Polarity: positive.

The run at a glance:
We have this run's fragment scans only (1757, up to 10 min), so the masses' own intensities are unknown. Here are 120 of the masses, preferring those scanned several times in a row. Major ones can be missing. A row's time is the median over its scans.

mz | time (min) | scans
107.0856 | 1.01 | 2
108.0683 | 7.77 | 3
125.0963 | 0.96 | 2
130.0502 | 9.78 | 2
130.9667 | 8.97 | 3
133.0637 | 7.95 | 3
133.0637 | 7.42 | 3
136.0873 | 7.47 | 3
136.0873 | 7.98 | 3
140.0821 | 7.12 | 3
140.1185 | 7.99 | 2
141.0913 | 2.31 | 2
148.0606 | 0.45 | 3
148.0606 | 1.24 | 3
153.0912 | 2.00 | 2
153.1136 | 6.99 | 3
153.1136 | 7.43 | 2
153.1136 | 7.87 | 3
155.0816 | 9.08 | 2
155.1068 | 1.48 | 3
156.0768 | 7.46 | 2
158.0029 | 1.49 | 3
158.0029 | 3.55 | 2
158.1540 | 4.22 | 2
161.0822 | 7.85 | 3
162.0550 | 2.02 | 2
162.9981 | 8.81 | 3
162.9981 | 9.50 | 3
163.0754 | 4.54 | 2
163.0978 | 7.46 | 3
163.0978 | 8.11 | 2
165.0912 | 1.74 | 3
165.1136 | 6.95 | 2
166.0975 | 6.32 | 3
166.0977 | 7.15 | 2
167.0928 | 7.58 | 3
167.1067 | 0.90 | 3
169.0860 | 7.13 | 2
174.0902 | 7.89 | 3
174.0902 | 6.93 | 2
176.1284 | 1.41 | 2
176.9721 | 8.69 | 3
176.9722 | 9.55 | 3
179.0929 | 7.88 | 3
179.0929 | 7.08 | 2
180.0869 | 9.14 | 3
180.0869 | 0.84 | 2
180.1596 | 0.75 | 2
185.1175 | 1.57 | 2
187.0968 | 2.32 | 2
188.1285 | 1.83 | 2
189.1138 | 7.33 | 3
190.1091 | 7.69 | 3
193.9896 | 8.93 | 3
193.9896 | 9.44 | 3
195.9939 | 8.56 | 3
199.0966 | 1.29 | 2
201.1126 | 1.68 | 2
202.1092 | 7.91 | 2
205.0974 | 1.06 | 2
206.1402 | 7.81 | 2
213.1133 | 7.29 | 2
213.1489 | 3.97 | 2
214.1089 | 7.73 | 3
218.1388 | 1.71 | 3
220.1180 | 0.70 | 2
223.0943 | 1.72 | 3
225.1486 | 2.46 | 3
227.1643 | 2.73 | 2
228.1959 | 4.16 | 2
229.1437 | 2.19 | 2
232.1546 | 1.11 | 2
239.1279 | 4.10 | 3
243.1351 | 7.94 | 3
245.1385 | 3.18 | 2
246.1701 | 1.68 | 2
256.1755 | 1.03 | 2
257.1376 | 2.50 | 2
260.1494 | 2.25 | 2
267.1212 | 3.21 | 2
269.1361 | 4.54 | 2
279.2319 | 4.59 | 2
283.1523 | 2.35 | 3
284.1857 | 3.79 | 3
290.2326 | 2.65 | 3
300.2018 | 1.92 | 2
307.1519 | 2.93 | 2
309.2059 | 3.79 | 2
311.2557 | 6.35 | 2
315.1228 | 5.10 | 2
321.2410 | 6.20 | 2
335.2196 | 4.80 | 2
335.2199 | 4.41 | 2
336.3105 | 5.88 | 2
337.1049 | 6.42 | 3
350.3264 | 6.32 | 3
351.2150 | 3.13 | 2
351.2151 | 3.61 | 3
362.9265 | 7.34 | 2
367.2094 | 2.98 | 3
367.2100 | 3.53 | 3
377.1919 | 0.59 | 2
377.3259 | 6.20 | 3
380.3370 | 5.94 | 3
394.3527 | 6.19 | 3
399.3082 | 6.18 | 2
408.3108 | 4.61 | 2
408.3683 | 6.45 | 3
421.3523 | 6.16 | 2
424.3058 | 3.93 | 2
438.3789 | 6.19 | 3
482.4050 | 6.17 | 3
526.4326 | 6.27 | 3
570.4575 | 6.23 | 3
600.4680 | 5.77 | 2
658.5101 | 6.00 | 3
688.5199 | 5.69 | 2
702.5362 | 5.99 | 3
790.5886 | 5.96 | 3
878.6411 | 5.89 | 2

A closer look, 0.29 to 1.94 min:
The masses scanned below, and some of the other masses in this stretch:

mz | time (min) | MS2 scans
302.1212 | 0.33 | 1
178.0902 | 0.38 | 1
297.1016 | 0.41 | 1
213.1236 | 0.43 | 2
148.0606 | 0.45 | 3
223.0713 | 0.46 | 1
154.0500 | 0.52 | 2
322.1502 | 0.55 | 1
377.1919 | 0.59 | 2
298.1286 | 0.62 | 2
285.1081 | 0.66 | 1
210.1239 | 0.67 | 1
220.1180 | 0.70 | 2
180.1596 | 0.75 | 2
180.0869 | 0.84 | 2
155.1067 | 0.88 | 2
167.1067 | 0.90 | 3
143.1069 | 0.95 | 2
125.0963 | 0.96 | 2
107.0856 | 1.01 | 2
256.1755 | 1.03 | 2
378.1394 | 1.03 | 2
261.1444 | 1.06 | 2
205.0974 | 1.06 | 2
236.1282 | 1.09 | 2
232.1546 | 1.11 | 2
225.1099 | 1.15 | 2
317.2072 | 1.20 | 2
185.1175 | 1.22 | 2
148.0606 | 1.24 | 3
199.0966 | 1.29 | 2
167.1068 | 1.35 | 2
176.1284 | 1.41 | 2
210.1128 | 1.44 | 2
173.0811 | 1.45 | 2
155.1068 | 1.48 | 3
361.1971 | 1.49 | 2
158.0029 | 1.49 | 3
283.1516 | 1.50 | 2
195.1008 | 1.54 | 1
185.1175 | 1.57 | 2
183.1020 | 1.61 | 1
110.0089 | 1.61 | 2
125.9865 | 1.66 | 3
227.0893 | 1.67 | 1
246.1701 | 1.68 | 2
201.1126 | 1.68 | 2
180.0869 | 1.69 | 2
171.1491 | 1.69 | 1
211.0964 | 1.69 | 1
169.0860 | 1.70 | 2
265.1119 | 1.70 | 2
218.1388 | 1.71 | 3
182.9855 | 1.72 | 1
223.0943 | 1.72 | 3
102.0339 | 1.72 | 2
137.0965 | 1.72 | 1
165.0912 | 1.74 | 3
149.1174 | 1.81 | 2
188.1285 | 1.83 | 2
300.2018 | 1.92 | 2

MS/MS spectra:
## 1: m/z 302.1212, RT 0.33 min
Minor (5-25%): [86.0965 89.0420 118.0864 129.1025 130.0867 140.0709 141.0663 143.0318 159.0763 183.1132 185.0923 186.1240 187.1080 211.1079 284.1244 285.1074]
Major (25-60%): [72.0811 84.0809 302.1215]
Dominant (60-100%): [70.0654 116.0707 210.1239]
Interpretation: Ion formula C11H21NNaO7+; adduct and structure open. Another ion of the same compound would help confirm this.
Annotated peaks: 70.0654: C4H8N+; 72.0811: C4H10N+; 84.0809: C5H10N+; 86.0965: C5H12N+; 116.0707: C5H10NO2+; 118.0864: C5H12NO2+; 130.0867: C6H12NO2+; 140.0709: C7H10NO2+; 143.0318: C4H8NaO4+; 302.1215: C11H21NNaO7+ precursor

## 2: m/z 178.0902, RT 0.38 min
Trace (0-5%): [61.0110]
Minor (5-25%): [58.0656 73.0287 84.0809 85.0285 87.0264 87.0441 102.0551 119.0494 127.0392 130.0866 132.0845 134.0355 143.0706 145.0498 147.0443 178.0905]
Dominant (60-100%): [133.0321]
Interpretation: Likely formula C7H15NO2S ([M+H]+, ion C7H16NO2S+). Likely class: Carboxylic acids and derivatives.
Chance of each structure for C7H15NO2S [M+H]+: 0.35 2-(dimethylamino)-4-methylsulfanylbutanoic acid, CSCCC(C(=O)O)N(C)C; 0.06 2-(ethylamino)-4-methylsulfanylbutanoic acid, CCNC(CCSC)C(=O)O; 0.59 other
Annotated peaks: 58.0656: C3H8N+; 61.0110: C2H5S+; 73.0287: C3H5O2+; 84.0809: C5H10N+; 85.0285: C4H5O2+; 87.0264: C4H7S+; 87.0441: C4H7O2+; 102.0551: C4H8NO2+; 130.0866: C6H12NO2+; 132.0845: C6H14NS+; 133.0321: C5H9O2S+; 178.0905: C7H16NO2S+ precursor

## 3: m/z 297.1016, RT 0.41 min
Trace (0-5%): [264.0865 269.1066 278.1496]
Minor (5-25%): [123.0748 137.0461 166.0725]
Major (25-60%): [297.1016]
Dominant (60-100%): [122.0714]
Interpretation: Fragments with one fitting formula: 137.0461 C5H5N4O+, 122.0714 C6H8N3+. Ranked ion formulas (unconfirmed): C12H17N4O3S+, score 0.42. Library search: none.

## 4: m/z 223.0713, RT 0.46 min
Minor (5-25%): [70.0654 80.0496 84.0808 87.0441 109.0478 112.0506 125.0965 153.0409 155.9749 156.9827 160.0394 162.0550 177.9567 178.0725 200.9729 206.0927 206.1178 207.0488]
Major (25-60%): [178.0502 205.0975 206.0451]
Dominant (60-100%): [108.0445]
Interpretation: Best ion formula, uncertain: C10H11N2O4+. This spectrum alone may not be enough to confirm it.
Annotated peaks: 70.0654: C4H8N+; 80.0496: C5H6N+; 87.0441: C4H7O2+; 108.0445: C6H6NO+; 160.0394: C9H6NO2+; 162.0550: C9H8NO2+; 178.0502: C9H8NO3+; 206.0451: C10H8NO4+

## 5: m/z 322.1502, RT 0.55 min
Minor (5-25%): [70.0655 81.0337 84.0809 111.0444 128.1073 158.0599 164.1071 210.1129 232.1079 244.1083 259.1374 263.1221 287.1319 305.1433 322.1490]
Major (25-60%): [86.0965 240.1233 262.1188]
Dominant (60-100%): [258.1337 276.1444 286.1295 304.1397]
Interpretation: Likely formula C13H23NO8 ([M+H]+, ion C13H24NO8+).
Annotated peaks: 70.0655: C4H8N+; 81.0337: C5H5O+; 84.0809: C5H10N+; 86.0965: C5H12N+; 111.0444: C6H7O2+; 128.1073: C7H14NO+; 158.0599: C10H8NO+; 164.1071: C10H14NO+; 210.1129: C11H16NO3+; 240.1233: C12H18NO4+; 258.1337: C12H20NO5+; 276.1444: C12H22NO6+; 286.1295: C13H20NO6+; 304.1397: C13H22NO7+; 322.1490: C13H24NO8+ precursor

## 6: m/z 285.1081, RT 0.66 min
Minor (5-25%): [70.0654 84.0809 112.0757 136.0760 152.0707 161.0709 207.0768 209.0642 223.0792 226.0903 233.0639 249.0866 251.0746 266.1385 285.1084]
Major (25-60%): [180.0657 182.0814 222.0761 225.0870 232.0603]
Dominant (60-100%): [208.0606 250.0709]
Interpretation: Ion formula C12H17N2O6+; adduct and structure open.
Annotated peaks: 70.0654: C4H8N+; 84.0809: C5H10N+; 112.0757: C6H10NO+; 136.0760: C8H10NO+; 152.0707: C8H10NO2+; 161.0709: C9H9N2O+; 180.0657: C9H10NO3+; 182.0814: C9H12NO3+; 207.0768: C10H11N2O3+; 208.0606: C10H10NO4+; 222.0761: C11H12NO4+; 225.0870: C10H13N2O4+; 232.0603: C12H10NO4+; 249.0866: C12H13N2O4+; 250.0709: C12H12NO5+; 285.1084: C12H17N2O6+ precursor

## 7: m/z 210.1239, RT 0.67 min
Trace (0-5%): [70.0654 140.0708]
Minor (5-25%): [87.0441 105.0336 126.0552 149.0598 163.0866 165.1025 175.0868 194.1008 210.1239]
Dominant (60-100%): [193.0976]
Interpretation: Ion formula C10H16N3O2+; adduct and structure open.
Annotated peaks: 70.0654: C4H8N+; 87.0441: C4H7O2+; 105.0336: C7H5O+; 126.0552: C6H8NO2+; 140.0708: C7H10NO2+; 149.0598: C9H9O2+; 163.0866: C9H11N2O+; 165.1025: C9H13N2O+; 175.0868: C10H11N2O+; 193.0976: C10H13N2O2+; 210.1239: C10H16N3O2+ precursor

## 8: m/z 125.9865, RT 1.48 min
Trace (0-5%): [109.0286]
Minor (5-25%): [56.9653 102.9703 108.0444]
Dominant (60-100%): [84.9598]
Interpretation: Reads as calcium adduct ion (CaC3H4NO2+).

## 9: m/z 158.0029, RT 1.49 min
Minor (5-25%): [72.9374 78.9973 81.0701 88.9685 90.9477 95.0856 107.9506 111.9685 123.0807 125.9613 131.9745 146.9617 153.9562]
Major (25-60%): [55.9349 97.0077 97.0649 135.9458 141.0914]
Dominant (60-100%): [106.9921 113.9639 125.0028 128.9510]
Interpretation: Reads as iron adduct ion (FeC5H10O2+).

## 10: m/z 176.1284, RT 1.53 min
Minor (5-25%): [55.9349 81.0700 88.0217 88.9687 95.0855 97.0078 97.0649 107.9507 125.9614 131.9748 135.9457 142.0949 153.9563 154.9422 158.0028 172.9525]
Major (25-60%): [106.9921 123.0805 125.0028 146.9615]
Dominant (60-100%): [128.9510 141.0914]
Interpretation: Ion formula C8H18NO3+; adduct and structure open. This scan alone may not settle the call. Much of the strong signal is not assigned to this ion.

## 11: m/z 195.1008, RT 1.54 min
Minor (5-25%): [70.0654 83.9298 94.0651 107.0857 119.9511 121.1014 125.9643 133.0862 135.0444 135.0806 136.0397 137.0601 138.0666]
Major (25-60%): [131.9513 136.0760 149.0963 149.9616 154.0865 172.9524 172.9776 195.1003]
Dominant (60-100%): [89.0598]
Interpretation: Mass differences fit CH2O2 to 149.0963, C2H4O2 to 135.0806, C2H2O3 to 121.1014. Fragments with one fitting formula: 154.0865 C8H12NO2+, 149.0963 C10H13O+, 138.0666 C6H8N3O+, 137.0601 C8H9O2+, 136.0760 C8H10NO+, 135.0806 C9H11O+, 133.0862 C6H13O3+, 121.1014 C9H13+, 107.0857 C8H11+, 89.0598 C4H9O2+, 70.0654 C4H8N+. Commonly read as 136.0760 (tyrosine immonium), 133.0862 (polyethylene glycol unit), 89.0598 (polyethylene glycol unit), though other structures fit. No formula scored well. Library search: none.

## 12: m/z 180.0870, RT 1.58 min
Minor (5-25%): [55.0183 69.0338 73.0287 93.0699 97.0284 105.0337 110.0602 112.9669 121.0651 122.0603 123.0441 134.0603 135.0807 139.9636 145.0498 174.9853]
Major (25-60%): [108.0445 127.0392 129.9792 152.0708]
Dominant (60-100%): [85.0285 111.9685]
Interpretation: Ion formula C6H14NO5+; adduct and structure open. Much of the strong signal is not assigned to this ion.

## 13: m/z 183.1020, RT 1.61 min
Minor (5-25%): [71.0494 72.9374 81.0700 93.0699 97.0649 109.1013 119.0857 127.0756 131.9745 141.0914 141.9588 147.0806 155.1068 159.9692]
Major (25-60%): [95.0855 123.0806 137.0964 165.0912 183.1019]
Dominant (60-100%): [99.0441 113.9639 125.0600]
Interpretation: Likely formula C10H14O3 ([M+H]+, ion C10H15O3+).
Annotated peaks: 71.0494: C4H7O+; 81.0700: C6H9+; 93.0699: C7H9+; 95.0855: C7H11+; 97.0649: C6H9O+; 99.0441: C5H7O2+; 109.1013: C8H13+; 119.0857: C9H11+; 123.0806: C8H11O+; 125.0600: C7H9O2+; 127.0756: C7H11O2+; 137.0964: C9H13O+; 141.0914: C8H13O2+; 147.0806: C10H11O+; 155.1068: C9H15O2+; 165.0912: C10H13O2+; 183.1019: C10H15O3+ precursor

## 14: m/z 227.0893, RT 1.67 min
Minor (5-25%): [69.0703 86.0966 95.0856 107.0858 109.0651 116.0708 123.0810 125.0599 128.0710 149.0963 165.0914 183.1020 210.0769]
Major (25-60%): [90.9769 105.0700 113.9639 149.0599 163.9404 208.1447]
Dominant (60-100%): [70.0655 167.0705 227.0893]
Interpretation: Fragments with one fitting formula: 116.0708 C5H10NO2+, 95.0856 C7H11+, 70.0655 C4H8N+, 69.0703 C5H9+. Commonly read as 70.0655 (proline immonium), though other structures fit. No formula scored well. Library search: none.

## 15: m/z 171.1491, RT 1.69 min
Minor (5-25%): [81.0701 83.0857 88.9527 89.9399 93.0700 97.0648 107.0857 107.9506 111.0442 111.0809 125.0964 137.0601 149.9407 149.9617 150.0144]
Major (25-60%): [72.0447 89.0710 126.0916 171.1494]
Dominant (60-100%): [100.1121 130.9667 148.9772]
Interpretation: Best ion formula, uncertain: C9H19N2O+.
Annotated peaks: 72.0447: C3H6NO+; 81.0701: C6H9+; 83.0857: C6H11+; 89.0710: C3H9N2O+; 93.0700: C7H9+; 97.0648: C6H9O+; 100.1121: C6H14N+; 107.0857: C8H11+; 111.0809: C7H11O+; 125.0964: C8H13O+; 126.0916: C7H12NO+; 171.1494: C9H19N2O+ precursor

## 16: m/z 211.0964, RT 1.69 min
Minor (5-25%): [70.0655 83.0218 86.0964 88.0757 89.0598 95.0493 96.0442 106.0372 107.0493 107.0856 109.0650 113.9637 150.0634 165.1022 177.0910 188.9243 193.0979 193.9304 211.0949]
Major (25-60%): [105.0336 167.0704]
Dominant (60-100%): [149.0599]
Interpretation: Likely formula C11H14O4 ([M+H]+, ion C11H15O4+).
Chance of each structure for C11H14O4 [M+H]+: 0.29 2-(2-Hydroxyethoxy)ethyl benzoate, O=C(OCCOCCO)c1ccccc1; 0.71 other
Annotated peaks: 89.0598: C4H9O2+; 95.0493: C6H7O+; 105.0336: C7H5O+; 107.0493: C7H7O+; 107.0856: C8H11+; 109.0650: C7H9O+; 149.0599: C9H9O2+; 167.0704: C9H11O3+; 211.0949: C11H15O4+ precursor

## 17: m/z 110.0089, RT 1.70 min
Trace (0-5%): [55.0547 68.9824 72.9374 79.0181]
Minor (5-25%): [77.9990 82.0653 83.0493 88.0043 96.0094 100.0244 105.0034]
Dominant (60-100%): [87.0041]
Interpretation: Reads as magnesium adduct ion (MgC3H4NO2+).

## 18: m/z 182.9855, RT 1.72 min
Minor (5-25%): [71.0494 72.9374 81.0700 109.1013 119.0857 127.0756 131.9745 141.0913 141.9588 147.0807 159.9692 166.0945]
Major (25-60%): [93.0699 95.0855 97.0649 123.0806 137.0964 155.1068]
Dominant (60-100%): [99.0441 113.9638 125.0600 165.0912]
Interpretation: Reads as iron adduct ion (FeC5H7N2O2+).

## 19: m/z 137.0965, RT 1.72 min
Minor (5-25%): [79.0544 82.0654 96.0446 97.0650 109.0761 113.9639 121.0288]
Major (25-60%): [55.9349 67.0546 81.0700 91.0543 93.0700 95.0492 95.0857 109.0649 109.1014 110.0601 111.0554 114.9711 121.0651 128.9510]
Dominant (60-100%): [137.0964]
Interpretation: Mass differences fit CO to 109.1014, C2H2O to 95.0857, C3H6 to 95.0492, C2H6O to 91.0543. Fragments with one fitting formula: 121.0651 C8H9O+, 109.1014 C8H13+, 109.0761 C6H9N2+, 109.0649 C7H9O+, 97.0650 C6H9O+, 95.0857 C7H11+, 95.0492 C6H7O+, 93.0700 C7H9+, 91.0543 C7H7+, 82.0654 C5H8N+, 81.0700 C6H9+, 79.0544 C6H7+, 67.0546 C5H7+. Commonly read as 91.0543 (benzyl or tropylium), though other structures fit. No formula scored well. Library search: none.

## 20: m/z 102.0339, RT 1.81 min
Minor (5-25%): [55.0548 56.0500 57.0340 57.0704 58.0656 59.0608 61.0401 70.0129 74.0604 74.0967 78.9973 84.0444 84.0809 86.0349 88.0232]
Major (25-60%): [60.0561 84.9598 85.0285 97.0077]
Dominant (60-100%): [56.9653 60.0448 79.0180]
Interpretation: No formula scored well. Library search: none.

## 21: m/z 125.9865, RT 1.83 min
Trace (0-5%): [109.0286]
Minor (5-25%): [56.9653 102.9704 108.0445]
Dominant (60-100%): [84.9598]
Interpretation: Reads as calcium adduct ion (CaC3H4NO2+).

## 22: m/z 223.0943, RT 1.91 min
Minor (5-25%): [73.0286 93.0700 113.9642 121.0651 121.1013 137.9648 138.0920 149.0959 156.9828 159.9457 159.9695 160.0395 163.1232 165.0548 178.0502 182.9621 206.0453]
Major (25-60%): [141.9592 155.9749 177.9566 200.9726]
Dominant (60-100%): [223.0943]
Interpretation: Best ion formula, uncertain: C10H16NaO4+. This scan alone may not settle the call. Much of the strong signal is not assigned to this ion.

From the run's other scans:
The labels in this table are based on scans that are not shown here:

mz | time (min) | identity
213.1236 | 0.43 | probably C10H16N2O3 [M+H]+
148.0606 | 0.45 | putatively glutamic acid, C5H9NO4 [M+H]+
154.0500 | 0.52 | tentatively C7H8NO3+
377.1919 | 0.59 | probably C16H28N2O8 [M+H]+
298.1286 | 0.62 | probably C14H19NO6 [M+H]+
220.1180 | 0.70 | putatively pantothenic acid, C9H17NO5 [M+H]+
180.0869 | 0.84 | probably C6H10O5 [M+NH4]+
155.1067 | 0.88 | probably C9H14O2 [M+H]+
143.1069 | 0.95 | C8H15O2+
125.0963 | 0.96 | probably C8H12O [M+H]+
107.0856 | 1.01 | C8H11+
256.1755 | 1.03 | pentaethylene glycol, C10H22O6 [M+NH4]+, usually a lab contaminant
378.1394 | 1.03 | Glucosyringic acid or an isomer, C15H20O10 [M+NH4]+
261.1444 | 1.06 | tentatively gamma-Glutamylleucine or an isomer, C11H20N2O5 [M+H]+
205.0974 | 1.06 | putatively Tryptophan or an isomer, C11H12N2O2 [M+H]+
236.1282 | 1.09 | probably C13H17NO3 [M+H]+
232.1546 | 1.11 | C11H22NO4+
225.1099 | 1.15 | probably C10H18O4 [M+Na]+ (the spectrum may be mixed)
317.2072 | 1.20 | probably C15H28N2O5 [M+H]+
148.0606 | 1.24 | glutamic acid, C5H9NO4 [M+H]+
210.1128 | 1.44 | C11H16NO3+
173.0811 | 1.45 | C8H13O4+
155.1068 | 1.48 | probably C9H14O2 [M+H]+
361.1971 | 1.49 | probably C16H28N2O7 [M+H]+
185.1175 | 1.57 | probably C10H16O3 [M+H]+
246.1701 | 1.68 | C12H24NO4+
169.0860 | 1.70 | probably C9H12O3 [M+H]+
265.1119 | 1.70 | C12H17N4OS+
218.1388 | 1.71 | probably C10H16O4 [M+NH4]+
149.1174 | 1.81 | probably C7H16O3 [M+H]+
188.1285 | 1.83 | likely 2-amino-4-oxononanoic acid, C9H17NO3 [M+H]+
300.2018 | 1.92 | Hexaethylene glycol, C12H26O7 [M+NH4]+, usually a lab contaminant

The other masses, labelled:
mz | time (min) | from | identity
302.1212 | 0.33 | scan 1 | probably C11H21NNaO7+
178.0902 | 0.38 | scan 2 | probably C7H15NO2S [M+H]+
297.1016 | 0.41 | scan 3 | no label
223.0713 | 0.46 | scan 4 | tentatively C10H11N2O4+
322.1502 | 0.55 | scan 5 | probably C13H23NO8 [M+H]+
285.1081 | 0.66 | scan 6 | C12H17N2O6+
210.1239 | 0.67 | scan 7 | C10H16N3O2+
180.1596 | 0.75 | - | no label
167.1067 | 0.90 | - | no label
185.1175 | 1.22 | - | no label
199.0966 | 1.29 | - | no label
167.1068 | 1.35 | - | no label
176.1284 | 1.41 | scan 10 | probably C8H18NO3+ (the spectrum may be mixed)
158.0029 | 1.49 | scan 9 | probably an iron adduct ion
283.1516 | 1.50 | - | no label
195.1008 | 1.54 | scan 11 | no label
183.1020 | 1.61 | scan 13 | probably C10H14O3 [M+H]+
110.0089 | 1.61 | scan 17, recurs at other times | probably a magnesium adduct ion (perhaps background, or a peak's tail)
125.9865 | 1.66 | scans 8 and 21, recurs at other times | probably a calcium adduct ion (perhaps background, or a peak's tail)
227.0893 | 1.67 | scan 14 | no label
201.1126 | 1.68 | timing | probably [M+H]+ of the molecule that gives 218.1388 (C10H16O4)
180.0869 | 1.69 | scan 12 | probably C6H14NO5+ (the spectrum may be mixed)
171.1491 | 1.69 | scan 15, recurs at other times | tentatively C9H19N2O+ (perhaps background, or a peak's tail)
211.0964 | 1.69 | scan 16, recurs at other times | probably C11H14O4 [M+H]+ (perhaps background, or a peak's tail)
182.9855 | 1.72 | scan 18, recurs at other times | probably an iron adduct ion (perhaps background, or a peak's tail)
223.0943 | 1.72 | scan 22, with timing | probably [M+Na]+ of the molecule that gives 218.1388 (C10H16O4)
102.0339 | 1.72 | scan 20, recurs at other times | no label (perhaps background, or a peak's tail)
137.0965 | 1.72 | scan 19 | no label
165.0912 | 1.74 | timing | probably [M+H-2H2O]+ of the molecule that gives 218.1388 (C10H16O4)

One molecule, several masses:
- At 1.71 min, 4 masses probably come from one molecule, C10H16O4: 218.1388 [M+NH4]+, 201.1126 [M+H]+, 223.0943 [M+Na]+ and 165.0912 [M+H-2H2O]+.